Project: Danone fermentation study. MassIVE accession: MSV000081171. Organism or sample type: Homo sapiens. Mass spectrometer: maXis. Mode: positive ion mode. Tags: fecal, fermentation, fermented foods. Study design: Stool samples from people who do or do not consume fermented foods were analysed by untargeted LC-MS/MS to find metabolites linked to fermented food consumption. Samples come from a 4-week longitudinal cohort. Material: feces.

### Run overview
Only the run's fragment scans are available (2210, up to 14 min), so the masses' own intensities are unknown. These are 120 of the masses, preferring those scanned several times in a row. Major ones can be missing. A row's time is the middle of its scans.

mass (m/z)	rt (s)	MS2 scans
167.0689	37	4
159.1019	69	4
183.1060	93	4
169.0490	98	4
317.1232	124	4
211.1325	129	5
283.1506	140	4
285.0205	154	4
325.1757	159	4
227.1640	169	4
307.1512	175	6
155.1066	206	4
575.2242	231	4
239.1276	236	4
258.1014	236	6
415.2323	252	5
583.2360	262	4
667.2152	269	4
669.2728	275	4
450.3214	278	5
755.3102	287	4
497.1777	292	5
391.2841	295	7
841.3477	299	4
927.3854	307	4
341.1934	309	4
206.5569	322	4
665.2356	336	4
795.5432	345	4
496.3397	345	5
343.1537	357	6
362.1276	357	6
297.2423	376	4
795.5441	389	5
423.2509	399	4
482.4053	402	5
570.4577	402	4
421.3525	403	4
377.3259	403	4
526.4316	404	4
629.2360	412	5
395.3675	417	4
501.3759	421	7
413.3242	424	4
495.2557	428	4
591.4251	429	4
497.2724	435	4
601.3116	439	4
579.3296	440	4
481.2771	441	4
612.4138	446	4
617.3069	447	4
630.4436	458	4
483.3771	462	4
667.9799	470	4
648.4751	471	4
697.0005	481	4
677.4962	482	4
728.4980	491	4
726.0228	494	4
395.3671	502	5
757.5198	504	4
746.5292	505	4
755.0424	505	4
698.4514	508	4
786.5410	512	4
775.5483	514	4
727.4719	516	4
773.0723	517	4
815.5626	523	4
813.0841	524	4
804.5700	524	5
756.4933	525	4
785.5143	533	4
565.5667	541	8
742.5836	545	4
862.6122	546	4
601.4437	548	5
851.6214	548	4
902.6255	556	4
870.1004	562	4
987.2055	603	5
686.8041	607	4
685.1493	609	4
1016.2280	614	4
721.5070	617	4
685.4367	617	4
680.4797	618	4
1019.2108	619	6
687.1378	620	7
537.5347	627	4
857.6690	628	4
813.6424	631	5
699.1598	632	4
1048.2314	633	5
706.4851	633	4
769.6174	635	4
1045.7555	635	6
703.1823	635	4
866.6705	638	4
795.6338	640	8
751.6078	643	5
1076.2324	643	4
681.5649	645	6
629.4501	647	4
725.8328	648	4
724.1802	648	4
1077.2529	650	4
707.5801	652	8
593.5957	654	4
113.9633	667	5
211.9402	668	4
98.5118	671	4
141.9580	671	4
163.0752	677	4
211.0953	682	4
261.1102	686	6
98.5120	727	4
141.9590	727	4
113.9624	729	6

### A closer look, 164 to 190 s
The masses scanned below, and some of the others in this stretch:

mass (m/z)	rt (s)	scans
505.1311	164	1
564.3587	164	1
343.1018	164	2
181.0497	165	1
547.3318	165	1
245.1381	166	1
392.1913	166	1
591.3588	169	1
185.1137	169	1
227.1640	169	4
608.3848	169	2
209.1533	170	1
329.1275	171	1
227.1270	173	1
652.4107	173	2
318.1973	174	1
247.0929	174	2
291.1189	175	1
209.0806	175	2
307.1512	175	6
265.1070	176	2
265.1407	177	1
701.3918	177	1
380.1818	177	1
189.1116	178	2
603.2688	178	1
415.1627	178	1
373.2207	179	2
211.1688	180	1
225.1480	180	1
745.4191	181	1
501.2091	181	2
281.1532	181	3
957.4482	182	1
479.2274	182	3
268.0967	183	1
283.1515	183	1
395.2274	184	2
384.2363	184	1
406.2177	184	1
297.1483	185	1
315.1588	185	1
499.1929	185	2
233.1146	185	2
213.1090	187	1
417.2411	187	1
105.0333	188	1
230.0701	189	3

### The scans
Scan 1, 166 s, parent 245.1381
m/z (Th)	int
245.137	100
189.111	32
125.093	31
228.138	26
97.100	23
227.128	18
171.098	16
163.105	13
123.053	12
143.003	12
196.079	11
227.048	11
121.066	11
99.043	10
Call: Composition C12H21O5+; not identified further. A better scan would help confirm this.

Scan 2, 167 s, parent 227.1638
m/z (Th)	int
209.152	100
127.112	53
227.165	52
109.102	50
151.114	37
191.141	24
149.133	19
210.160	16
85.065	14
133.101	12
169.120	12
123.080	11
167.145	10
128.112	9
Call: Assigned ions: 209.152 C13H21O2+, 149.133 C11H17+, 133.101 C10H13+, 127.112 C8H15O+, 109.102 C8H13+, 85.065 C5H9O+. Likely formula C13H22O3 ([M+H]+, ion C13H23O3+). Confidence 0.86.
Chance of each structure for C13H22O3 [M+H]+:
6,6-dimethyl-2,5,10-undecanetrione, CC(=O)CCCC(C)(C)C(=O)CCC(C)=O: 0.19
not listed: 0.81

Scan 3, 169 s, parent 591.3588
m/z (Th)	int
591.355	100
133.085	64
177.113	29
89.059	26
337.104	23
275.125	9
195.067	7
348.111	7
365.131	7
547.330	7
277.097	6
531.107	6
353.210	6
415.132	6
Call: Fragment formulas: 547.330 C24H51O13+, 133.085 C6H13O3+, 89.059 C4H9O2+. Likely HO-PEG13-OH, OCCOCCOCCOCCOCCOCCOCCOCCOCCOCCOCCOCCOCCO (C26H54O14, [M+H]+). Confidence 0.83.
Chance of each structure for C26H54O14 [M+H]+:
HO-PEG13-OH, OCCOCCOCCOCCOCCOCCOCCOCCOCCOCCOCCOCCOCCO: 0.83
not listed: 0.17

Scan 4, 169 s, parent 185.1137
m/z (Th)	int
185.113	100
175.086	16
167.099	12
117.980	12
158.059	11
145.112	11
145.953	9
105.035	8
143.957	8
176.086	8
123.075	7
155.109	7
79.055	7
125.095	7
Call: Ion formula probably C8H18NaO3+. A better scan would help confirm this.

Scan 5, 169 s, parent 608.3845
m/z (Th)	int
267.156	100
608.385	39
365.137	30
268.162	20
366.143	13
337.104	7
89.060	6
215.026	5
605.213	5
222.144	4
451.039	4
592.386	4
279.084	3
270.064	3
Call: Elutes with scan 3, and together they fit one molecule, C26H54O14, as [M+H]+ there and [M+NH4]+ here. That would make the ion C26H58NO14+.

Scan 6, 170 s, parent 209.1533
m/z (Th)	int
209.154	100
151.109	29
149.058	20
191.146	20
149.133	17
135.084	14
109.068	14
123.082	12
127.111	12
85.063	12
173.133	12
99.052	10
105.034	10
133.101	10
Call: Appears at about the same time as scan 2, and the two masses fit one molecule, C13H22O3, as [M+H]+ there and [M+H-H2O]+ here. So this ion is probably C13H21O2+.

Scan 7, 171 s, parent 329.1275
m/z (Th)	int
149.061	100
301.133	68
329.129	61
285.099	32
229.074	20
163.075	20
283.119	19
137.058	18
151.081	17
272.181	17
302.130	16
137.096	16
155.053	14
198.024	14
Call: Ion formula probably C21H17N2O2+. A better scan would help confirm this.

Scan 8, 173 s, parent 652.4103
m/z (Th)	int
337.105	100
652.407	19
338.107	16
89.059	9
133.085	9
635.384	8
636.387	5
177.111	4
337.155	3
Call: Fragment formulas: 635.384 C28H59O15+, 133.085 C6H13O3+, 89.059 C4H9O2+. Ion formula probably C28H62NO15+.

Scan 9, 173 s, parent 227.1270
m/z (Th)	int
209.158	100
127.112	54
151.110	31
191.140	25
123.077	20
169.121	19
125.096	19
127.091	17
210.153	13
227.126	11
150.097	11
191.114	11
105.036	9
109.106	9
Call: Composition C12H19O4+; not identified further. A better scan would help confirm this. Some main peaks are unassigned, so the spectrum may be mixed.

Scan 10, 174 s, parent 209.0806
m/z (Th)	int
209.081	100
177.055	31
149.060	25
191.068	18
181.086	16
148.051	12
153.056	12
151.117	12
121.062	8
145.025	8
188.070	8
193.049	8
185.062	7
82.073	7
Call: Fragments: 193.049 C10H9O4+, 181.086 C10H13O3+, 177.055 C10H9O3+, 149.060 C9H9O2+. Composition C11H13O4+; not identified further.

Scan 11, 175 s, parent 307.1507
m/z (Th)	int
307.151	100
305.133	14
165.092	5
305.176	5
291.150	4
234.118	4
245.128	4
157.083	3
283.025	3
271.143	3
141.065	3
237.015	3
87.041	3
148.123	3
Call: Ion formula probably C15H24NaO5+. A better scan would help confirm this.

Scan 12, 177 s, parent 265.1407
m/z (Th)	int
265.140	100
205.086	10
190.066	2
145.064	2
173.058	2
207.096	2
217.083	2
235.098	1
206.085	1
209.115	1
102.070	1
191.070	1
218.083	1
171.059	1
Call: Ion formula probably C13H22NaO4+. A better scan would help confirm this.

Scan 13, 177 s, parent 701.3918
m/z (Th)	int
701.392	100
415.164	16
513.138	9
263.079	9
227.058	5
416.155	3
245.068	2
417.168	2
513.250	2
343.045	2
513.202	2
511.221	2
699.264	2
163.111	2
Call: Ion formula probably C30H62NaO16+. Another ion of the same compound would help confirm this.

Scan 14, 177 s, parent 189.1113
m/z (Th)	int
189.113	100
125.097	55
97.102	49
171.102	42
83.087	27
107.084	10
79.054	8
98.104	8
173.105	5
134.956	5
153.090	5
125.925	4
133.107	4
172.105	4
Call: Composition C9H17O4+; not identified further. A better scan would help confirm this.

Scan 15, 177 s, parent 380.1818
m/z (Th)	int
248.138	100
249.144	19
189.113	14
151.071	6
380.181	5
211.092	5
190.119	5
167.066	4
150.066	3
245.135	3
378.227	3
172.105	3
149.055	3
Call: [M+H]+ of C18H25N3O6; best candidate, uncertain: CCCCCC(=O)Cc1cnc2ccn(C3OC(CO)C(O)C3O)c(=O)n12. Confidence 0.58.
Chance of each structure for C18H25N3O6 [M+H]+:
CCCCCC(=O)Cc1cnc2ccn(C3OC(CO)C(O)C3O)c(=O)n12: 0.58
not listed: 0.42

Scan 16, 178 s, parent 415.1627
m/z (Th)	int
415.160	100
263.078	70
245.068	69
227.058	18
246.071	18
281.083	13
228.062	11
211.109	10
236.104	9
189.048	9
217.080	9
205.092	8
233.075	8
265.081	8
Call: Ion formula probably C23H24N2NaO4+. Confidence 0.53.

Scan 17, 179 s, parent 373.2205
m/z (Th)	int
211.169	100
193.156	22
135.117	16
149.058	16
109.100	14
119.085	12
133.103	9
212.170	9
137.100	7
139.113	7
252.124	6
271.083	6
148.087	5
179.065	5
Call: Assigned ions: 211.169 C13H23O2+, 135.117 C10H15+, 119.085 C9H11+, 109.100 C8H13+. Ion formula probably C19H33O7+. Confidence 0.61.

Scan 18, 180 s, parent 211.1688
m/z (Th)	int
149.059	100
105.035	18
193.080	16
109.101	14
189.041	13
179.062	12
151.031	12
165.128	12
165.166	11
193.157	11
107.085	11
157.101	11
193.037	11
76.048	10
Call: Ion formula probably C13H23O2+.

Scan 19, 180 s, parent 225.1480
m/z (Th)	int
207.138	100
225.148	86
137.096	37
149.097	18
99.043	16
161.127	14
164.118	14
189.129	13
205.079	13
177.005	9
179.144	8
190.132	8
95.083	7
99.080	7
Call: Likely formula C13H20O3 ([M+H]+, ion C13H21O3+). Confidence 0.80.
Chance of each structure for C13H20O3 [M+H]+:
Annuionone A, CC(=O)CCC1C2(C)COC1(C)CC(=O)C2: 0.14
2-cyclohexyl-5-ethylidene-6-methyl-1,3-dioxan-4-one, CC=C1C(=O)OC(C2CCCCC2)OC1C: 0.03
not listed: 0.83

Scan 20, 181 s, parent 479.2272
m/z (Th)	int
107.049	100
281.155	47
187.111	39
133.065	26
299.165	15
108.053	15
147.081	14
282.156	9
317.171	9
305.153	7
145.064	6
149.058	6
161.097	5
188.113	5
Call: Fragments: 299.165 C19H23O3+, 281.155 C19H21O2+, 187.111 C13H15O+, 147.081 C10H11O+, 133.065 C9H9O+, 107.049 C7H7O+. Tentatively OCC1OC(OC(CCc2ccc(O)cc2)CC(O)CCc2ccc(O)cc2)C(O)C(O)C1O or a related isomer (C25H34O9, [M+H]+). Confidence 0.52. Class: Diarylheptanoids.
Chance of each structure for C25H34O9 [M+H]+:
OCC1OC(OC(CCc2ccc(O)cc2)CC(O)CCc2ccc(O)cc2)C(O)C(O)C1O: 0.32
OCC1OC(OC(CCc2ccc(O)cc2)C(O)CCCc2ccc(O)cc2)C(O)C(O)C1O: 0.04
not listed: 0.64

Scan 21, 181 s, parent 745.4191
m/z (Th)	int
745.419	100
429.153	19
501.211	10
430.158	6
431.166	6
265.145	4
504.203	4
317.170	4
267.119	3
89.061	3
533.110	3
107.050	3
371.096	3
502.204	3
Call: Ion formula probably C32H66NaO17+. Another ion of the same compound would help confirm this.

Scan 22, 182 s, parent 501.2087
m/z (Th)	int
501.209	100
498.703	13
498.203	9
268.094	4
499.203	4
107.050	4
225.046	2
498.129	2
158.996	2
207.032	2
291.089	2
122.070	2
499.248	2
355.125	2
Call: Appears at about the same time as scan 20, and together they fit one molecule, C25H34O9, as [M+H]+ there and [M+Na]+ here. That would make the ion C25H34NaO9+.

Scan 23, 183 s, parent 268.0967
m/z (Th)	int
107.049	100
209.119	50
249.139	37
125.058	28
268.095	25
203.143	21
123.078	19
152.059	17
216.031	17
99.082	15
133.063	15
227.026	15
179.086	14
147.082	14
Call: Ion formula probably C16H14NO3+.

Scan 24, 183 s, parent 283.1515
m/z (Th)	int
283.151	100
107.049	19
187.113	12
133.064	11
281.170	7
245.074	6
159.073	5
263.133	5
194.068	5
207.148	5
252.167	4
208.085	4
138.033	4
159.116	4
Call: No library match. No formula scored well. Fragments with one fitting formula: 159.116 C12H15+.

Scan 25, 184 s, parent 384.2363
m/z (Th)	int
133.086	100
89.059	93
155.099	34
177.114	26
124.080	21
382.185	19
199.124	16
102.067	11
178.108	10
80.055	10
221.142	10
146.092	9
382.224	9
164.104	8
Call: Ion formula probably C20H34NO6+. A better scan would help confirm this. Confidence 0.84.

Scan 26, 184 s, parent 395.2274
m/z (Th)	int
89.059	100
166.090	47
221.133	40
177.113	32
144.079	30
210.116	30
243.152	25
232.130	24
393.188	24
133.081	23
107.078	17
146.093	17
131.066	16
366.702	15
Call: Ion formula probably C18H35O9+. Some main peaks are unassigned, so the spectrum may be mixed.

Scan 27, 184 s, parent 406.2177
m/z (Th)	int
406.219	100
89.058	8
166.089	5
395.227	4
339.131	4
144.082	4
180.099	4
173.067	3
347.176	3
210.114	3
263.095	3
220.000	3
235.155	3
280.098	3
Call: Ion formula probably C20H33NNaO6+. Another ion of the same compound would help confirm this.

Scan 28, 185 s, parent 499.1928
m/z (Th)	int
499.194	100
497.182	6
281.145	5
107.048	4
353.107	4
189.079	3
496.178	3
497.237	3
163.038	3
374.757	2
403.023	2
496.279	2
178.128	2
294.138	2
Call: Ion formula probably C25H32NaO9+. Another ion of the same compound would help confirm this.

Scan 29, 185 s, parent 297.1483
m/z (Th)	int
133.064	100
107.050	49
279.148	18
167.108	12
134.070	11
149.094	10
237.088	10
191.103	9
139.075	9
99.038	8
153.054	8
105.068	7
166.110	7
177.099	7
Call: Ion formula probably C19H21O3+. Confidence 0.84.

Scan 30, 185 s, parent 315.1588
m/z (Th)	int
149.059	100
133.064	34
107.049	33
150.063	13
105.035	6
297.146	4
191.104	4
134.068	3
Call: Likely formula C19H22O4 ([M+H]+, ion C19H23O4+). A better scan would help confirm this. Confidence 0.82.
Chance of each structure for C19H22O4 [M+H]+:
Oc1ccc2cc1-c1cc(ccc1O)CCC(O)CC(O)CC2: 0.25
not listed: 0.75

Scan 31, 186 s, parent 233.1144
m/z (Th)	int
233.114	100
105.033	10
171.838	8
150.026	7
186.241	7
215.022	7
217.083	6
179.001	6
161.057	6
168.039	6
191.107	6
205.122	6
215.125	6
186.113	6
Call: Assigned ions: 217.083 C11H14NaO3+, 105.033 C7H5O+. Ion formula probably C12H18NaO3+.

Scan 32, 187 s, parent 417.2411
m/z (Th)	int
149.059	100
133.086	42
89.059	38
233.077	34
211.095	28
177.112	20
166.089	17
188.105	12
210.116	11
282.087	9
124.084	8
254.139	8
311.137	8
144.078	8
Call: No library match. No formula scored well. Fragments with one fitting formula: 133.086 C6H13O3+, 89.059 C4H9O2+. Commonly read as 133.086 (polyethylene glycol unit), 89.059 (polyethylene glycol unit), though other structures fit.

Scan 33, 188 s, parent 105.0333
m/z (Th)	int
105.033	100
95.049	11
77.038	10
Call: Composition C7H5O+; not identified further. A better scan would help confirm this.

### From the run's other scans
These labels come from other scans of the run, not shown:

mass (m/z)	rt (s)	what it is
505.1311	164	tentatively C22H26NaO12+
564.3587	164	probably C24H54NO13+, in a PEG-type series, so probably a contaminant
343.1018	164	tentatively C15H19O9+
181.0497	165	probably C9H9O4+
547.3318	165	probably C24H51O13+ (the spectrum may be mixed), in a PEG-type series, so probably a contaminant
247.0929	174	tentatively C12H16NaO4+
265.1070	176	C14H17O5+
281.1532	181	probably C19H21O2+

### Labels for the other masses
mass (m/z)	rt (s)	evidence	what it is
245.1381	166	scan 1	probably C12H21O5+
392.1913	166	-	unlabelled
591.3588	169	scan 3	likely HO-PEG13-OH, C26H54O14 [M+H]+, usually a lab contaminant
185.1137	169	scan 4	tentatively C8H18NaO3+
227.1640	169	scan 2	probably C13H22O3 [M+H]+
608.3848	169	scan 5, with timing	probably [M+NH4]+ of the molecule that gives 591.3588 (likely HO-PEG13-OH), usually a lab contaminant
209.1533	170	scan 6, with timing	probably [M+H-H2O]+ of the molecule that gives 227.1640 (C13H22O3)
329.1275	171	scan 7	tentatively C21H17N2O2+
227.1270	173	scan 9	probably C12H19O4+ (the spectrum may be mixed)
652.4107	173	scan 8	tentatively C28H62NO15+, in a PEG-type series, so probably a contaminant
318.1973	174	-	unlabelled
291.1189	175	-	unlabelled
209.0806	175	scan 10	probably C11H13O4+
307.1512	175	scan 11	tentatively C15H24NaO5+
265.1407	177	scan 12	tentatively C13H22NaO4+
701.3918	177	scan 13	tentatively C30H62NaO16+
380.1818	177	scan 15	tentatively CCCCCC(=O)Cc1cnc2ccn(C3OC(CO)C(O)C3O)c(=O)n12, C18H25N3O6 [M+H]+
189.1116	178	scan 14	probably C9H17O4+
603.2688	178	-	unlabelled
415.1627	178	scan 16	tentatively C23H24N2NaO4+
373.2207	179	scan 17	tentatively C19H33O7+
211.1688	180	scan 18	tentatively C13H23O2+
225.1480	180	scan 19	probably C13H20O3 [M+H]+
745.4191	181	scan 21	tentatively C32H66NaO17+
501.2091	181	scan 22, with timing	probably [M+Na]+ of the molecule that gives 479.2274 (C25H34O9)
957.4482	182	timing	probably [2M+H]+ of the molecule that gives 479.2274 (C25H34O9)
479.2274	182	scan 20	tentatively OCC1OC(OC(CCc2ccc(O)cc2)CC(O)CCc2ccc(O)cc2)C(O)C(O)C1O or an isomer, C25H34O9 [M+H]+
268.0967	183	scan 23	tentatively C16H14NO3+
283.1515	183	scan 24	unlabelled
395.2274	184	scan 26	tentatively C18H35O9+ (the spectrum may be mixed)
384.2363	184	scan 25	tentatively C20H34NO6+
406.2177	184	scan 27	tentatively C20H33NNaO6+
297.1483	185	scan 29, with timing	probably [M+H-H2O]+ of the molecule that gives 315.1588 (C19H22O4)
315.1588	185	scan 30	probably C19H22O4 [M+H]+
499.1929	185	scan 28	tentatively C25H32NaO9+
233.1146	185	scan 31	tentatively C12H18NaO3+
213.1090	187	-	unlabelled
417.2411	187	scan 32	unlabelled
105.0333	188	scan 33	probably C7H5O+
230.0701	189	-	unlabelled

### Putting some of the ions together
- At 169 s, 2 masses probably come from one molecule, likely HO-PEG13-OH (C26H54O14), usually a lab contaminant: 591.3588 [M+H]+ and 608.3848 [M+NH4]+.
- At 169 s, 2 masses probably come from one molecule, C13H22O3: 227.1640 [M+H]+ and 209.1533 [M+H-H2O]+.
- At 182 s, 3 masses probably come from one molecule, tentatively OCC1OC(OC(CCc2ccc(O)cc2)CC(O)CCc2ccc(O)cc2)C(O)C(O)C1O or an isomer (C25H34O9): 479.2274 [M+H]+, 501.2091 [M+Na]+ and 957.4482 [2M+H]+.
- At 185 s, 2 masses probably come from one molecule, C19H22O4: 315.1588 [M+H]+ and 297.1483 [M+H-H2O]+.